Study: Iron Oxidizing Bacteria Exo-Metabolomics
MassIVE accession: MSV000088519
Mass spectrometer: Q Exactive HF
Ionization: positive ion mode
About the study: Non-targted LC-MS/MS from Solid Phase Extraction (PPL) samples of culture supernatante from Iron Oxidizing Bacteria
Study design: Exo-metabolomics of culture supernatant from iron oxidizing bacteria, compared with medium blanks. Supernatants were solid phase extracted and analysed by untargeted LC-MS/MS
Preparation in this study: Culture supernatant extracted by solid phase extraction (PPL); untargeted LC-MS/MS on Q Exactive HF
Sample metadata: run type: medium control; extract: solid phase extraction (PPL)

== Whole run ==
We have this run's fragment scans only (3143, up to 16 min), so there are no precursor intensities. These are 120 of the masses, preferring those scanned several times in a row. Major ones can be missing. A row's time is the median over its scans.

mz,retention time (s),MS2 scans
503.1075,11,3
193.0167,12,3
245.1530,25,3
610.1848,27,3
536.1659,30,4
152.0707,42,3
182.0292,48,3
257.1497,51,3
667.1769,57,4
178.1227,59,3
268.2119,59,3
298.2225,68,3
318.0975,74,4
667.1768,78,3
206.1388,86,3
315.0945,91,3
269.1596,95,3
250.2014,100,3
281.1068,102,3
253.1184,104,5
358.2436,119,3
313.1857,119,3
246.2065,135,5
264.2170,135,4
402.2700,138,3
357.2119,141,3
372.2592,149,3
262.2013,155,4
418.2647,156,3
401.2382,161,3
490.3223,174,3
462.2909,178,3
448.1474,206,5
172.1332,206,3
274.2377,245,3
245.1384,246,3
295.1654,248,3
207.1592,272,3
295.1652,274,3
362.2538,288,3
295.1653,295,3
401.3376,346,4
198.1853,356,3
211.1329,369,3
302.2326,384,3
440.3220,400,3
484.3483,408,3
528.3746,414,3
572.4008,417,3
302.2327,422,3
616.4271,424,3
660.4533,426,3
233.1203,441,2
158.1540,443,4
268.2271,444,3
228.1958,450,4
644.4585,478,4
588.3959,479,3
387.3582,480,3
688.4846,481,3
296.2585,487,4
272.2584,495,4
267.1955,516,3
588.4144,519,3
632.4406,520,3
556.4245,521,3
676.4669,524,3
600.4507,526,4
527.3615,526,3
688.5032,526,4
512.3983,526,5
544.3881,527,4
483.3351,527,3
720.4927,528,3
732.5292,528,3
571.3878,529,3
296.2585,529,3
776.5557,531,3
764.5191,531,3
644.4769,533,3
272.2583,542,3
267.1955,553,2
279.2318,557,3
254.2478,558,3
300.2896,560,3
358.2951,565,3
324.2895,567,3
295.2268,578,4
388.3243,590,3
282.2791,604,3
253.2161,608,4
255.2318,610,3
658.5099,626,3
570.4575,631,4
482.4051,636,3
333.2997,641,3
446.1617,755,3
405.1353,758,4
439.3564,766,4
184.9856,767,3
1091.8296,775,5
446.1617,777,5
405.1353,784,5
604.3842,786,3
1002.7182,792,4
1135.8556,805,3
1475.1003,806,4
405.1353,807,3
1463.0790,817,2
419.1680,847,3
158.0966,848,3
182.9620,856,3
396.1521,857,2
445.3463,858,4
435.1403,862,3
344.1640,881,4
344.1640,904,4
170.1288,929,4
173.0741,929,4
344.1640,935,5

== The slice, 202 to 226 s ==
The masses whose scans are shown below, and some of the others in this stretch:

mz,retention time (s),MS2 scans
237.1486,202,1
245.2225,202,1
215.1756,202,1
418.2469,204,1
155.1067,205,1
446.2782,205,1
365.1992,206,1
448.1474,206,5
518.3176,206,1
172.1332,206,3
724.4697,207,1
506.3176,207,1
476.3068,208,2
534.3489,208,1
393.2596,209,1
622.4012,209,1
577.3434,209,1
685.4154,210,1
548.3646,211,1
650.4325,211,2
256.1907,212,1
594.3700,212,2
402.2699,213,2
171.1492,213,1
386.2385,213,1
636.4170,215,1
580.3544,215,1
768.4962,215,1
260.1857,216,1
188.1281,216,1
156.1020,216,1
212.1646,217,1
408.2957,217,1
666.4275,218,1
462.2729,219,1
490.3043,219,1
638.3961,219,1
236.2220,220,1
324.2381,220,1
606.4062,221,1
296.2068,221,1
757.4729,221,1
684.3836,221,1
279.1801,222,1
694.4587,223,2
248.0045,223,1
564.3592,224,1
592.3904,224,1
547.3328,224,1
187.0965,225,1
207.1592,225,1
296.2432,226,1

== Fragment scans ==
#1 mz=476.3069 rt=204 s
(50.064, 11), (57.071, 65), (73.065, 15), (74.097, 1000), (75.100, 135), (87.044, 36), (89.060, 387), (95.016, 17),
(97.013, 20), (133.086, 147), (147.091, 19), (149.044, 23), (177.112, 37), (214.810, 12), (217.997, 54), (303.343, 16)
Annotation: Best ion formula, uncertain: C20H46NO11+.

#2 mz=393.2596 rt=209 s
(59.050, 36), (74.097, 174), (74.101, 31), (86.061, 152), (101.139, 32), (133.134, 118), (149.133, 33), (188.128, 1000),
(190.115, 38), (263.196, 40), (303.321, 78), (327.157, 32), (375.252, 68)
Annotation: Fragments: 188.128 C9H18NO3+, 133.134 C6H17N2O+, 86.061 C4H8NO+, 74.097 C4H12N+. C18H37N2O7+; most likely C18H36N2O7 as [M+H]+. No structure assigned.
Structure candidates for C18H36N2O7 [M+H]+, most likely first:
- CC(C)(CO)C(O)C(=O)NCCCOCCCNC(=O)C(O)C(C)(C)CO (in silico), p=0.14
- CC(C)(COCC(C)(C)C(O)C(=O)NCCCO)C(O)C(=O)NCCCO, p=0.04
- other, p=0.82

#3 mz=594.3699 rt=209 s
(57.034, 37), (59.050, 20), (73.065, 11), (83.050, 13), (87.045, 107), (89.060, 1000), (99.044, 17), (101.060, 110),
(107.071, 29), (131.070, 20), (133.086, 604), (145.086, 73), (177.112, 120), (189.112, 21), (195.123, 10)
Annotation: Assigned product ions: 177.112 C8H17O4+, 145.086 C7H13O3+, 133.086 C6H13O3+, 101.060 C5H9O2+, 89.060 C4H9O2+, 87.045 C4H7O2+. C25H56NO14+; most likely C25H52O14 as [M+NH4]+. No structure assigned. Class: Glycerolipids.
Structure candidates for C25H52O14 [M+NH4]+, most likely first:
- OCCOCCOCCOCCOCCOCCOCC(O)COCCOCCOCCOCCOCCO (in silico), p=0.07
- OCCOCCOCCOCCOCCOCCOCCOCCOCCOCCOCCOCC(O)CO (in silico), p=0.05
- COC(O)COCCOCCOCCOCCOCCOCCOCCOCCOCCOCCOCCO, p=0.04
- OCCOCCOCCOCCOCCOCCOCCOCC(O)COCCOCCOCCOCCO (in silico), p=0.03
- other, p=0.81

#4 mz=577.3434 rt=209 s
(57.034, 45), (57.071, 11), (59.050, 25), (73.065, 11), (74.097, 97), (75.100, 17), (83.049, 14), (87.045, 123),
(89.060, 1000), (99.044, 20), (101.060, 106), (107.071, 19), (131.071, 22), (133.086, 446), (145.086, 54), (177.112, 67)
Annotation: Elutes with scan 3, and together they fit one molecule, C25H52O14, as [M+NH4]+ there and [M+H]+ here. That would make the ion C25H53O14+.

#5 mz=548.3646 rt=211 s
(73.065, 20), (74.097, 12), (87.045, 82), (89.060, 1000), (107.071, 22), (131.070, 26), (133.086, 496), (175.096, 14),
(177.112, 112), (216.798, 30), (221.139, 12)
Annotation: Peaks explained: 133.086 C6H13O3+, 89.060 C4H9O2+. C24H54NO12+; most likely C24H50O12 as [M+NH4]+. No structure assigned. Class: Organooxygen compounds.
Structure candidates for C24H50O12 [M+NH4]+, most likely first:
- CCOCCOCCOCCOCCOCCOCCOCCOCCOCCOCCOCCO (in silico), p=0.13
- other, p=0.87

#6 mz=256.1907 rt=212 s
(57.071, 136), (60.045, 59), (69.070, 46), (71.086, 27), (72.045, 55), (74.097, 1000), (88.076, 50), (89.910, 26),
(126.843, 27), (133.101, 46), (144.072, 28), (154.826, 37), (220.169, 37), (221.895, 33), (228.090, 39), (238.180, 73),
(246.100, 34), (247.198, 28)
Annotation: Peaks explained: 74.097 C4H12N+, 60.045 C2H6NO+, 57.071 C4H9+. Ion formula C14H26NO3+; adduct and structure open.

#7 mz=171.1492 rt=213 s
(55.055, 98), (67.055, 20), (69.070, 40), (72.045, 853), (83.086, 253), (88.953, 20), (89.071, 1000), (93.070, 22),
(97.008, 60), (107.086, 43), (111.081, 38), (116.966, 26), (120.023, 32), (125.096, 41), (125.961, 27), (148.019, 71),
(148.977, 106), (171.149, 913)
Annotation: C9H19N2O+; most likely C9H18N2O as [M+H]+. No structure assigned.
Structure candidates for C9H18N2O [M+H]+, most likely first:
- 3-Cyclohexyl-1,1-dimethylurea, CN(C)C(=O)NC1CCCCC1, p=0.50
- other, p=0.50

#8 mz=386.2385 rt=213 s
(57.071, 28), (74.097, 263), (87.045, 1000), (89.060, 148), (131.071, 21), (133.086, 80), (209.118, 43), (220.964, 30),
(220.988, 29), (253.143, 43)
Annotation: Assigned product ions: 133.086 C6H13O3+, 89.060 C4H9O2+, 87.045 C4H7O2+. Ion formula C16H36NO9+; adduct and structure open.

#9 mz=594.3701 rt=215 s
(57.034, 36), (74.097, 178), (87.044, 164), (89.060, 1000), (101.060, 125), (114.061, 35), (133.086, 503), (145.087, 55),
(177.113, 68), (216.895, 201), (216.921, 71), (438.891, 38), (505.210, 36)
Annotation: C25H56NO14+; most likely C25H52O14 as [M+NH4]+. No structure assigned. Class: Glycerolipids.
Structure candidates for C25H52O14 [M+NH4]+, most likely first:
- OCCOCCOCCOCCOCCOCCOCC(O)COCCOCCOCCOCCOCCO (in silico), p=0.07
- OCCOCCOCCOCCOCCOCCOCCOCCOCCOCCOCCOCC(O)CO (in silico), p=0.05
- COC(O)COCCOCCOCCOCCOCCOCCOCCOCCOCCOCCOCCO, p=0.04
- OCCOCCOCCOCCOCCOCCOCCOCC(O)COCCOCCOCCOCCO (in silico), p=0.03
- other, p=0.81

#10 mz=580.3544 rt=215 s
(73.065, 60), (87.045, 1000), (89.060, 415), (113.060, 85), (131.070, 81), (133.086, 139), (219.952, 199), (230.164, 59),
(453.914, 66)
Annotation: Fragment formulas: 133.086 C6H13O3+, 131.070 C6H11O3+, 113.060 C6H9O2+, 89.060 C4H9O2+, 87.045 C4H7O2+, 73.065 C4H9O+. Best ion formula, uncertain: C24H54NO14+. Class: Organooxygen compounds.
Structure candidates for C24H50O14 [M+NH4]+, most likely first:
- OCCOCCOCCOCCOCCOCCOCCOCCOCCOCCOCCOCCOO, p=0.20
- OCCOCCOCCOCCOCCOCCOOCCOCCOCCOCCOCCOCCO, p=0.04
- other, p=0.76

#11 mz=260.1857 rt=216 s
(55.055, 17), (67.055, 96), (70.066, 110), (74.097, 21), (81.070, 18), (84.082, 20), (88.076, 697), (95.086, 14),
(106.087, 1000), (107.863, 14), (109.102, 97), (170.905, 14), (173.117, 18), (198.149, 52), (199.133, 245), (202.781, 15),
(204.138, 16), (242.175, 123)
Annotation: Peaks explained: 106.087 C4H12NO2+, 88.076 C4H10NO+. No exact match. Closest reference: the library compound, O=C(CCCCCCCCCO)N(CCO)CCO ([M+H]+ 276.2169), shifted by -16.0313 (-CH4). 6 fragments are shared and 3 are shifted. Likely C13H25NO4, observed as [M+H]+. Treat the relationship as a lead only.

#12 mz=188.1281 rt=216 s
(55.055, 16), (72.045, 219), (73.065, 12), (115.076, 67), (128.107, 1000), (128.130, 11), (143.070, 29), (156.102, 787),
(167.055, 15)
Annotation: Fragment formulas: 156.102 C8H14NO2+, 128.107 C7H14NO+, 115.076 C6H11O2+, 72.045 C3H6NO+. C9H18NO3+; most likely C9H17NO3 as [M+H]+. No structure assigned.
Structure candidates for C9H17NO3 [M+H]+, most likely first:
- methyl 6-(dimethylamino)-6-oxohexanoate, COC(=O)CCCCC(=O)N(C)C, p=0.07
- 7-(dimethylamino)-7-oxoheptanoic acid, CN(C)C(=O)CCCCCC(=O)O, p=0.06
- methyl 5-(dimethylamino)-2-methyl-5-oxopentanoate, COC(=O)C(C)CCC(=O)N(C)C, p=0.05
- other, p=0.82

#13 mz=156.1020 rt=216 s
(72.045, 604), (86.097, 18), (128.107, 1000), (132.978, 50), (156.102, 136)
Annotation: Assigned ions: 128.107 C7H14NO+, 72.045 C3H6NO+. Ion formula C8H14NO2+; adduct and structure open.

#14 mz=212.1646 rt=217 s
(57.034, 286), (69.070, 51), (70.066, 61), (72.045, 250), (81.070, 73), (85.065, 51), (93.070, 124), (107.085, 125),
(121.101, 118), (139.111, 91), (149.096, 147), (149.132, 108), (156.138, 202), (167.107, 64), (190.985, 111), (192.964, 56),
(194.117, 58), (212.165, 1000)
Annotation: Assigned product ions: 156.138 C9H18NO+, 149.096 C10H13O+, 72.045 C3H6NO+, 57.034 C3H5O+. Ion formula C12H22NO2+; adduct and structure open.

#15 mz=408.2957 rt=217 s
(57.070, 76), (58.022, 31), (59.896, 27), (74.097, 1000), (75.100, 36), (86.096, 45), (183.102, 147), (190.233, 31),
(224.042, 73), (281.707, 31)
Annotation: Ranked ion formulas (unconfirmed): C20H42NO7+, score 0.77. Under C20H42NO7+: assigned ions: 183.102 C10H15O3+, 57.070 C4H9+.

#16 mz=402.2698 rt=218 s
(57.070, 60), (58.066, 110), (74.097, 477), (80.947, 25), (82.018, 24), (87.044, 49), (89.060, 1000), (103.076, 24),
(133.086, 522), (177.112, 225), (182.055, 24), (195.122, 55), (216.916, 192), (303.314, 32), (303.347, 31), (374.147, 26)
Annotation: Fragment formulas: 133.086 C6H13O3+, 89.060 C4H9O2+. Ion formula C17H40NO9+; adduct and structure open. Class: Organooxygen compounds.

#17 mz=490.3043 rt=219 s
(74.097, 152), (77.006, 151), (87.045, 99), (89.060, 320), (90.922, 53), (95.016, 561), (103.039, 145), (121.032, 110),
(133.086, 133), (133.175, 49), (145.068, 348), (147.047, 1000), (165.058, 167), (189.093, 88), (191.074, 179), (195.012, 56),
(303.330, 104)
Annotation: Small ions: 133.086 C6H13O3+, 103.039 C4H7O3+, 89.060 C4H9O2+, 87.045 C4H7O2+, 74.097 C4H12N+.

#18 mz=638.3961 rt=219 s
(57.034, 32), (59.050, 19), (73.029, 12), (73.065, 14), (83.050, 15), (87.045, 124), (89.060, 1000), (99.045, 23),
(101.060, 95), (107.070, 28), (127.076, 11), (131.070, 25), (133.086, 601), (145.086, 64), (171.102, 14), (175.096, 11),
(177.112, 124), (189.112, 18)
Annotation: Fragments: 177.112 C8H17O4+, 133.086 C6H13O3+, 89.060 C4H9O2+. C27H60NO15+; most likely C27H56O15 as [M+NH4]+. No structure assigned. Class: Glycerolipids.
Structure candidates for C27H56O15 [M+NH4]+, most likely first:
- OCCOCCOCCOCCOCCOCCOCCOCCOCCOCCOCCOCOCCOCCO, p=0.11
- OCCOCCOCCOCCOCCOCCOCC(O)COCCOCCOCCOCCOCCOCCO (in silico), p=0.10
- other, p=0.79

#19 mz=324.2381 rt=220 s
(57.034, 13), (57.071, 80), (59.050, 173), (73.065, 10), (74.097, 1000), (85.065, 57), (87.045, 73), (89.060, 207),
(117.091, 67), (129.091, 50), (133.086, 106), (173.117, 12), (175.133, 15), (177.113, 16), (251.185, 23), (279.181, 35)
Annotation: Fragments: 89.060 C4H9O2+, 74.097 C4H12N+. Best ion formula, uncertain: C15H34NO6+.

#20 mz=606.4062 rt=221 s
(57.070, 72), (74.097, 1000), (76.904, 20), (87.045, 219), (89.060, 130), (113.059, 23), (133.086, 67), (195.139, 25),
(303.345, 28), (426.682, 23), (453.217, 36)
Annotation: Small ions: 89.060 C4H9O2+, 87.045 C4H7O2+, 74.097 C4H12N+, 57.070 C4H9+.

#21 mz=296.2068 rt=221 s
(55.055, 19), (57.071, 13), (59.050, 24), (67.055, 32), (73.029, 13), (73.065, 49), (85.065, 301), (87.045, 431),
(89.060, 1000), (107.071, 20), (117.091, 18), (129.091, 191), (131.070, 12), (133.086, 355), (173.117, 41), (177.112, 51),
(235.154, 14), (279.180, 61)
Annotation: Assigned product ions: 177.112 C8H17O4+, 133.086 C6H13O3+, 129.091 C7H13O2+, 89.060 C4H9O2+, 87.045 C4H7O2+, 85.065 C5H9O+. C13H30NO6+; most likely C13H26O6 as [M+NH4]+. No structure assigned.
Structure candidates for C13H26O6 [M+NH4]+, most likely first:
- C=CCOCCOCCOCCOCCOCCO, p=0.49
- other, p=0.51

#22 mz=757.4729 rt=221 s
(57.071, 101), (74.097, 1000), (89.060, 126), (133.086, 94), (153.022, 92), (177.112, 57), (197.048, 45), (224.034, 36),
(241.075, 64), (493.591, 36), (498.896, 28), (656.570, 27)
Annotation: Small ions: 133.086 C6H13O3+, 89.060 C4H9O2+, 74.097 C4H12N+.

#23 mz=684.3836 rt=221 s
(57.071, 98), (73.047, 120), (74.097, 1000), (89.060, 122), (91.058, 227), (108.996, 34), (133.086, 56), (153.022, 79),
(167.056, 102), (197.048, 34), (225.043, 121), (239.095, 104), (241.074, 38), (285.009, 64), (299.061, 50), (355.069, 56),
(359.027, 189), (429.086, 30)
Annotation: Small ions: 89.060 C4H9O2+, 74.097 C4H12N+.

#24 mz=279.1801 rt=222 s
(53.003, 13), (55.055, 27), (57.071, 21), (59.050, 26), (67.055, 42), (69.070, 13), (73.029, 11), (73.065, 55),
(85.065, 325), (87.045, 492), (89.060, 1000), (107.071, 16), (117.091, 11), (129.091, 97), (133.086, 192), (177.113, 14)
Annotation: Comes out with scan 21, and the two masses fit one molecule, C13H26O6, as [M+NH4]+ there and [M+H]+ here. The ion is then C13H27O6+.

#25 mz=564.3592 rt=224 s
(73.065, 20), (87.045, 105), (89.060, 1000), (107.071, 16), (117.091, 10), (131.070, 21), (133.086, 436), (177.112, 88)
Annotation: Assigned product ions: 133.086 C6H13O3+, 89.060 C4H9O2+. C24H50O13, [M+NH4]+: dodecaethylene glycol or an isomer (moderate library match). OCCOCCOCCOCCOCCOCCOCCOCCOCCOCCOCCOCCO. Compound class: Organooxygen compounds.

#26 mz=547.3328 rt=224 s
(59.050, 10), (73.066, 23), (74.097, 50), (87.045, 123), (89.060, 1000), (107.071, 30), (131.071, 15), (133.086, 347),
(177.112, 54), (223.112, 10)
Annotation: Comes out with scan 25, and the two masses fit one molecule, C24H50O13, as [M+NH4]+ there and [M+H]+ here. Fragments: 133.086 C6H13O3+, 89.060 C4H9O2+. [M+H]+ of C24H50O13, probably dodecaethylene glycol, OCCOCCOCCOCCOCCOCCOCCOCCOCCOCCOCCOCCO. Class: Organooxygen compounds.
Structure candidates for C24H50O13 [M+H]+, most likely first:
- dodecaethylene glycol, OCCOCCOCCOCCOCCOCCOCCOCCOCCOCCOCCOCCO, p=0.84
- other, p=0.16

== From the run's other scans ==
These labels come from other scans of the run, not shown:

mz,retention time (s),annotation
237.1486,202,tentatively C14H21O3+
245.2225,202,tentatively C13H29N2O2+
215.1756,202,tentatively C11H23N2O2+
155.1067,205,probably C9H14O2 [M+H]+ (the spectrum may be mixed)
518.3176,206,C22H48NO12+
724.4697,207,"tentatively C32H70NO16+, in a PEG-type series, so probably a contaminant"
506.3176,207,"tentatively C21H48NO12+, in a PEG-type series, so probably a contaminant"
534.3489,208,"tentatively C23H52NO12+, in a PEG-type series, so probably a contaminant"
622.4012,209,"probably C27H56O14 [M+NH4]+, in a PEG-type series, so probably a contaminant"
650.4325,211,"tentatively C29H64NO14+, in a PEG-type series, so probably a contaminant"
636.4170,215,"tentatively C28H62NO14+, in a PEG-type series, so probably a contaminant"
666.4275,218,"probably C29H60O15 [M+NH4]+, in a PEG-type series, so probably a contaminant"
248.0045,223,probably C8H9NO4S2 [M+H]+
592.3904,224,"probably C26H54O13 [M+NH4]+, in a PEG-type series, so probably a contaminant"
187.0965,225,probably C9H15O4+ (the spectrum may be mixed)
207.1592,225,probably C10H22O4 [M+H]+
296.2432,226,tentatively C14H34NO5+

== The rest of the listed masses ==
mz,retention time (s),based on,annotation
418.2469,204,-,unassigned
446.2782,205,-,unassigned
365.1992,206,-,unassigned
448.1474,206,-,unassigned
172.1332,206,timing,probably [M+NH4]+ of the molecule that gives 155.1067 (C9H14O2)
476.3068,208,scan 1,tentatively C20H46NO11+
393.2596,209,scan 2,probably C18H36N2O7 [M+H]+
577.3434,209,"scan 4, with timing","probably [M+H]+ of the molecule that gives 594.3700 (C25H52O14), in a PEG-type series, so probably a contaminant"
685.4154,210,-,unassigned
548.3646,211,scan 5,"probably C24H50O12 [M+NH4]+, in a PEG-type series, so probably a contaminant"
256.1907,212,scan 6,C14H26NO3+
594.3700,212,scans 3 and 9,"probably C25H52O14 [M+NH4]+, in a PEG-type series, so probably a contaminant"
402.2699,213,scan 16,"C17H40NO9+, in a PEG-type series, so probably a contaminant"
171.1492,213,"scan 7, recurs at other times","probably C9H18N2O [M+H]+ (perhaps background, or a peak's tail)"
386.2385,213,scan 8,C16H36NO9+
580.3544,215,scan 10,"tentatively C24H54NO14+, in a PEG-type series, so probably a contaminant"
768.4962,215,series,"likely a PEG-type polymer or detergent, one of a series 44.026 Da apart in neutral mass"
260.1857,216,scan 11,probably C13H25NO4 [M+H]+
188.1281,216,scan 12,probably C9H17NO3 [M+H]+
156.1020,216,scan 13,C8H14NO2+
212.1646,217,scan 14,C12H22NO2+
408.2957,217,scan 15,unassigned
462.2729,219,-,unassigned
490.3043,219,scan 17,unassigned
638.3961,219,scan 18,probably C27H56O15 [M+NH4]+
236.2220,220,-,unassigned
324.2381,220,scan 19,tentatively C15H34NO6+
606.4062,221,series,"likely a PEG-type polymer or detergent, one of a series 44.026 Da apart in neutral mass"
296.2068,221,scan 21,"probably C13H26O6 [M+NH4]+, in a PEG-type series, so probably a contaminant"
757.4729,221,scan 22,unassigned
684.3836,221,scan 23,unassigned
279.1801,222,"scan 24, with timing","probably [M+H]+ of the molecule that gives 296.2068 (C13H26O6), in a PEG-type series, so probably a contaminant"
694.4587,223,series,"likely a PEG-type polymer or detergent, one of a series 44.026 Da apart in neutral mass"
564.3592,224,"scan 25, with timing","probably [M+NH4]+ of the molecule that gives 547.3328 (likely dodecaethylene glycol), usually a lab contaminant"
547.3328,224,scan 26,"likely dodecaethylene glycol, C24H50O13 [M+H]+, usually a lab contaminant"

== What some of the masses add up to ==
- At 205 s, 2 masses probably come from one molecule, C9H14O2: 155.1067 [M+H]+ and 172.1332 [M+NH4]+.
- At 212 s, 2 masses probably come from one molecule, C25H52O14, in a PEG-type series, so probably a contaminant: 594.3700 [M+NH4]+ and 577.3434 [M+H]+.
- At 221 s, 2 masses probably come from one molecule, C13H26O6, in a PEG-type series, so probably a contaminant: 296.2068 [M+NH4]+ and 279.1801 [M+H]+.
- At 224 s, 2 masses probably come from one molecule, likely dodecaethylene glycol (C24H50O13), usually a lab contaminant: 547.3328 [M+H]+ and 564.3592 [M+NH4]+.